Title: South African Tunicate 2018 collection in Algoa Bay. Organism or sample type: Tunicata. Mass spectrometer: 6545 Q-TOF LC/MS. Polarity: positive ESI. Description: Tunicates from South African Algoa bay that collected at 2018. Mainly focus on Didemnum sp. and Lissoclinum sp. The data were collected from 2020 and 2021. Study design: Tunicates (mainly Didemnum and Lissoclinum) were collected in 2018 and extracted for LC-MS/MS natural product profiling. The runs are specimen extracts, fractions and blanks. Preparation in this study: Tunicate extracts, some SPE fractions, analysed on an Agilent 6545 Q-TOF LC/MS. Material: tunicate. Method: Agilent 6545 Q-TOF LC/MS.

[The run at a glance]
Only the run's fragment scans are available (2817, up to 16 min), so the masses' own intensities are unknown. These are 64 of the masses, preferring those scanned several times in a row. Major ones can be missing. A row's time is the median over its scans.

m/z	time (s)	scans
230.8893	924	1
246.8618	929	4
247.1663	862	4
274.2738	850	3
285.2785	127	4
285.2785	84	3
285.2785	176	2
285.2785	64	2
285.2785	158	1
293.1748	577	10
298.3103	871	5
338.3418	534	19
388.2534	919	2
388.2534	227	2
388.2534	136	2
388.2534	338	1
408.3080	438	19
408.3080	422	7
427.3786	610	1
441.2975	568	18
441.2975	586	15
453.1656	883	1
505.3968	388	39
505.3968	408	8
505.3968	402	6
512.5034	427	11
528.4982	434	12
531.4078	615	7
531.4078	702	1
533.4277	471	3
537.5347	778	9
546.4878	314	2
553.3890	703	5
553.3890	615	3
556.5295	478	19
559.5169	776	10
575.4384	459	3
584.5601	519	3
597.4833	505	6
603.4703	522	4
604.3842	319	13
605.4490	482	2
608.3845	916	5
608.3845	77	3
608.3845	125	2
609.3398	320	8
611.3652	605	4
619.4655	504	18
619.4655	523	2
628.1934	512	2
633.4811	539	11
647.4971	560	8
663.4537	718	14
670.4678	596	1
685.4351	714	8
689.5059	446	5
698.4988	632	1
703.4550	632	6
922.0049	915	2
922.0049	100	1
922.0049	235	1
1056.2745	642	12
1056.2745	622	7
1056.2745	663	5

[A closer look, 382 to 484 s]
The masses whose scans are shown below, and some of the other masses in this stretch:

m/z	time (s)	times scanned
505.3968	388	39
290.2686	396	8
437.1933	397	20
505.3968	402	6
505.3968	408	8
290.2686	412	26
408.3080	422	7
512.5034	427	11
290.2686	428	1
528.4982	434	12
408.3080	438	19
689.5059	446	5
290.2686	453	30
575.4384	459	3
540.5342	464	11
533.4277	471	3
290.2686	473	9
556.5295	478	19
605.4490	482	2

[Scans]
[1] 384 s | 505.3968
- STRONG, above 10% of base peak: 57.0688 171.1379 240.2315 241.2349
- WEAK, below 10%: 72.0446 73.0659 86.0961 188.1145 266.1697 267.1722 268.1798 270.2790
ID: Low-mass fragments fit 86.0961 C5H12N+, 72.0446 C3H6NO+.

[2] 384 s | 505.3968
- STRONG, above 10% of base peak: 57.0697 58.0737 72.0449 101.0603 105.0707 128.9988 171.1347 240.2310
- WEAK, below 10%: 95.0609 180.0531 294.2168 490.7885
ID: Low-mass fragments fit 105.0707 C8H9+, 101.0603 C5H9O2+, 95.0609 C5H7N2+, 72.0449 C3H6NO+, 57.0697 C4H9+.

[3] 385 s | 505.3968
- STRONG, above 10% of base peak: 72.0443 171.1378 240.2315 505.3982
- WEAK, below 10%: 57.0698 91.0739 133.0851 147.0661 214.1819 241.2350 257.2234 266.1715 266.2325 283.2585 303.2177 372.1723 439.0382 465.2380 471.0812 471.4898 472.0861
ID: Low-mass fragments fit 72.0443 C3H6NO+, 57.0698 C4H9+.

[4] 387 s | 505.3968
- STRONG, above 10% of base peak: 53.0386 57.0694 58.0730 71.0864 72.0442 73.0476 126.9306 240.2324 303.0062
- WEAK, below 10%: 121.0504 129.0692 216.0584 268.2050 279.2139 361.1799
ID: Low-mass fragments fit 129.0692 C10H9+, 72.0442 C3H6NO+, 57.0694 C4H9+, 53.0386 C4H5+.

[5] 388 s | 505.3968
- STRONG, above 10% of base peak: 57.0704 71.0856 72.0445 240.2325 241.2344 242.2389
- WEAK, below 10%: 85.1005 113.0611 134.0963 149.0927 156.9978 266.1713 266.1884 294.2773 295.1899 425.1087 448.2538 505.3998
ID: Low-mass fragments fit 85.1005 C6H13+, 72.0445 C3H6NO+, 71.0856 C5H11+, 57.0704 C4H9+.

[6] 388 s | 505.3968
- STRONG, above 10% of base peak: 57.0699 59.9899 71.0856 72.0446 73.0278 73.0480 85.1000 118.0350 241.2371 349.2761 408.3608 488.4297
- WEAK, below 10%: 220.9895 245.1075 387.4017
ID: Low-mass fragments fit 73.0278 C3H5O2+, 72.0446 C3H6NO+, 71.0856 C5H11+, 57.0699 C4H9+.

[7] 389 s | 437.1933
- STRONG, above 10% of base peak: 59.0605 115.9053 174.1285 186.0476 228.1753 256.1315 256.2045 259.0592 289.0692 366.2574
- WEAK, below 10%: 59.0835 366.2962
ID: Tentative composition C24H30NaO6+. A better scan would help confirm this. Some main peaks are unassigned, so the spectrum may be mixed.

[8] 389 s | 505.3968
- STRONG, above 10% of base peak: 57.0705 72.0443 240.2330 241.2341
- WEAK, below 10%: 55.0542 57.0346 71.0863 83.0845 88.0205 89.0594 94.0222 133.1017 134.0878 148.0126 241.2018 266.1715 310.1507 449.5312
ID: Low-mass fragments fit 133.1017 C10H13+, 72.0443 C3H6NO+, 57.0705 C4H9+, 55.0542 C4H7+.

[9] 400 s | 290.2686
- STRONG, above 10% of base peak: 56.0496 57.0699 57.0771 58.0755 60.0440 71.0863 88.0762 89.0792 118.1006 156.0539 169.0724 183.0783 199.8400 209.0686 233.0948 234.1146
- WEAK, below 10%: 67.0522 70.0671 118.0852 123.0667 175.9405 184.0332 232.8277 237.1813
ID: Assigned product ions: 88.0762 C4H10NO+, 57.0699 C4H9+. Ion formula C16H36NO3+; adduct and structure open.

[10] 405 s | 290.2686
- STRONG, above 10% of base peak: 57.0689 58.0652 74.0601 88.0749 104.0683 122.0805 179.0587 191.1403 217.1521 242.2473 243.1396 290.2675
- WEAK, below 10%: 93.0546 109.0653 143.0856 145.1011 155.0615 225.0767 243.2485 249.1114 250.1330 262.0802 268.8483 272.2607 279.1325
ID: Assigned ions: 242.2473 C15H32NO+, 122.0805 C4H12NO3+, 88.0749 C4H10NO+, 74.0601 C3H8NO+, 58.0652 C3H8N+, 57.0689 C4H9+. Ion formula C16H36NO3+; adduct and structure open.

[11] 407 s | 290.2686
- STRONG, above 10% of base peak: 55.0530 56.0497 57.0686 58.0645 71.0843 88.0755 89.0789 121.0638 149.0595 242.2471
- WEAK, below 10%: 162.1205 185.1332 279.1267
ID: Assigned ions: 242.2471 C15H32NO+, 88.0755 C4H10NO+, 58.0645 C3H8N+, 56.0497 C3H6N+. Ion formula C16H36NO3+; adduct and structure open. Likely class: Organonitrogen compounds.

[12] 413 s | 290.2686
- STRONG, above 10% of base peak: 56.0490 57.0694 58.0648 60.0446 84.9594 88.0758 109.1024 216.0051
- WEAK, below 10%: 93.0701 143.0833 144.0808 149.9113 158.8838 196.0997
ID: Fragments: 88.0758 C4H10NO+, 56.0490 C3H6N+. Ion formula C16H36NO3+; adduct and structure open.

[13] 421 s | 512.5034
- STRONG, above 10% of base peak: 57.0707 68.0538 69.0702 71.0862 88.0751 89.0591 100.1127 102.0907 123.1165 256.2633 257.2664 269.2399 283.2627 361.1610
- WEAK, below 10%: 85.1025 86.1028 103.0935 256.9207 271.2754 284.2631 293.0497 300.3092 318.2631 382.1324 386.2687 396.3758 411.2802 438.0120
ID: Peaks explained: 283.2627 C18H35O2+, 57.0707 C4H9+. Ion formula C32H66NO3+; adduct and structure open.

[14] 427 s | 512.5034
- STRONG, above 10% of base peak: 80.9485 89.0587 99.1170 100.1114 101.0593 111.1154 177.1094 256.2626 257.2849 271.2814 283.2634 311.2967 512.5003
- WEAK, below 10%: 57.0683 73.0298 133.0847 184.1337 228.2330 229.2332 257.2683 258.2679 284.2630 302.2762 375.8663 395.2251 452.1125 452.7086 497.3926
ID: Fragments: 283.2634 C18H35O2+, 256.2626 C16H34NO+, 100.1114 C6H14N+, 99.1170 C7H15+. Tentative composition C32H66NO3+.

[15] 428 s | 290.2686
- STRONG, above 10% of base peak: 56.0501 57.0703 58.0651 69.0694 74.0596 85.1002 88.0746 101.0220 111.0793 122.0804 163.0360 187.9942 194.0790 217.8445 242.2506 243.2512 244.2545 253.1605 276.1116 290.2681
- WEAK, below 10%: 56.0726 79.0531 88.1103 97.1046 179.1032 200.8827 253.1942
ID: Assigned product ions: 122.0804 C4H12NO3+, 58.0651 C3H8N+, 57.0703 C4H9+. Tentative composition C16H36NO3+.
Structure candidates for C16H32O3 [M+NH4]+, most likely first: 16-hydroxypalmitic acid, O=C(O)CCCCCCCCCCCCCCCO 24%; hydroxyhexadecanoate, CCCCCCCCCCCCCCC(O)C(=O)O 6%; not listed 70%

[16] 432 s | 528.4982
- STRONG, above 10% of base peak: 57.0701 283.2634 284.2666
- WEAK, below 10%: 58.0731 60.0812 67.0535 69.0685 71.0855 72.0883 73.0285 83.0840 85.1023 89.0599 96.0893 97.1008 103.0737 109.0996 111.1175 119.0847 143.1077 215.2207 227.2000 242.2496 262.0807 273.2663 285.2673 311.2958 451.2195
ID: Tentative composition C32H66NO4+. A better scan would help confirm this.

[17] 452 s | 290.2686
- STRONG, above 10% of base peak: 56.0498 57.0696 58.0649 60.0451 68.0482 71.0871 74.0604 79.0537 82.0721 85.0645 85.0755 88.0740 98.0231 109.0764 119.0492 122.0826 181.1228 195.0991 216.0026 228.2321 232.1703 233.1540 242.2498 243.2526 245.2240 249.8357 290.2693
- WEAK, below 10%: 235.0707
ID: Ion formula C16H36NO3+; adduct and structure open. A better scan would help confirm this.

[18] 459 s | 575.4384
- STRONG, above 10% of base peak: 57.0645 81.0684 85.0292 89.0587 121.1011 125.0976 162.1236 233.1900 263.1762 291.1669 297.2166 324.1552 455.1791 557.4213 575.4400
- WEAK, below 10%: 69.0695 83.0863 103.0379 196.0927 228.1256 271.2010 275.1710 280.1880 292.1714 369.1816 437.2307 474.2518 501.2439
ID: Low-mass fragments fit 162.1236 C6H16N3O2+, 121.1011 C9H13+, 85.0292 C4H5O2+, 83.0863 C6H11+, 69.0695 C5H9+.

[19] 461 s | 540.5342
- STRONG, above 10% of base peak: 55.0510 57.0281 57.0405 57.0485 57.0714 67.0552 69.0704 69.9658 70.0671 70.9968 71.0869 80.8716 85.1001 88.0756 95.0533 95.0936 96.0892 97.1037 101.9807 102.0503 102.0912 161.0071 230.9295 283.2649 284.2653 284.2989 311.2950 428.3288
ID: Fragments: 311.2950 C20H39O2+, 69.0704 C5H9+. Tentative composition C34H70NO3+. Some main peaks are unassigned, so the spectrum may be mixed.

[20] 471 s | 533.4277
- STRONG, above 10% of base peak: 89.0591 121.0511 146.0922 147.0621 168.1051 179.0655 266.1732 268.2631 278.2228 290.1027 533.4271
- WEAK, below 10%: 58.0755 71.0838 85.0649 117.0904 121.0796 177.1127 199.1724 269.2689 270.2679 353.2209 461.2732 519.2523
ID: Low-mass fragments fit 146.0922 C5H12N3O2+, 89.0591 C4H9O2+, 85.0649 C5H9O+. Often a marker: 89.0591 (polyethylene glycol unit); isomers are possible.

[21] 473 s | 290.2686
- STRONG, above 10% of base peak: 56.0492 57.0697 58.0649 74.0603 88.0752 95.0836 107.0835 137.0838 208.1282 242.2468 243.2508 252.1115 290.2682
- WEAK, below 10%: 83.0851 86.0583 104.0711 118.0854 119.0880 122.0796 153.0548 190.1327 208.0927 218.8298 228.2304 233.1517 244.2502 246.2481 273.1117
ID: Fragments: 242.2468 C15H32NO+, 88.0752 C4H10NO+, 57.0697 C4H9+, 56.0492 C3H6N+. Tentative composition C16H36NO3+.

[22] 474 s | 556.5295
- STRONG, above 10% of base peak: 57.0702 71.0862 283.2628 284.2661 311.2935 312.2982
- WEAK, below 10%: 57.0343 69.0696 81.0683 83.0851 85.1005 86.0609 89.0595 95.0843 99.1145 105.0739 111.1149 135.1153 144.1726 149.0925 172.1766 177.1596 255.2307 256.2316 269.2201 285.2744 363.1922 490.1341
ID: Fragment formulas: 311.2935 C20H39O2+, 283.2628 C18H35O2+, 57.0702 C4H9+. Tentative composition C34H70NO4+.

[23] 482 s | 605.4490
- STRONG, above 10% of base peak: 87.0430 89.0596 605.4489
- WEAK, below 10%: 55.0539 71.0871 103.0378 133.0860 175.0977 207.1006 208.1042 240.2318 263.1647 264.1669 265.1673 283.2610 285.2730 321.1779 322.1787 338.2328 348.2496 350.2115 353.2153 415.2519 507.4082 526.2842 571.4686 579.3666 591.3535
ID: Low-mass fragments fit 133.0860 C6H13O3+, 89.0596 C4H9O2+, 55.0539 C4H7+. Often a marker: 133.0860 (polyethylene glycol unit), 89.0596 (polyethylene glycol unit); isomers are possible.

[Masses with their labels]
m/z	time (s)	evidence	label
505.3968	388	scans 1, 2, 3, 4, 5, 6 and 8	not assigned
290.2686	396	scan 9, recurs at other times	C16H36NO3+ (perhaps background, or a peak's tail)
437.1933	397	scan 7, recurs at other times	tentatively C24H30NaO6+ (the spectrum may be mixed) (perhaps background, or a peak's tail)
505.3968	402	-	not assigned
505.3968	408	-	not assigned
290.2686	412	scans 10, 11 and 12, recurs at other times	C16H36NO3+ (perhaps background, or a peak's tail)
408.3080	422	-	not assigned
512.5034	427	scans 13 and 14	C32H66NO3+
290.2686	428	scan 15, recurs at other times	tentatively C16H36NO3+ (perhaps background, or a peak's tail)
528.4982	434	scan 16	tentatively C32H66NO4+
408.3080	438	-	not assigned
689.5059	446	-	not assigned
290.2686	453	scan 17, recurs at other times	probably C16H36NO3+ (perhaps background, or a peak's tail)
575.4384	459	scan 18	not assigned
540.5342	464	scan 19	tentatively C34H70NO3+ (the spectrum may be mixed)
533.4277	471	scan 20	not assigned
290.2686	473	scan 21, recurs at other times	tentatively C16H36NO3+ (perhaps background, or a peak's tail)
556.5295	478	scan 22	tentatively C34H70NO4+
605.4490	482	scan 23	not assigned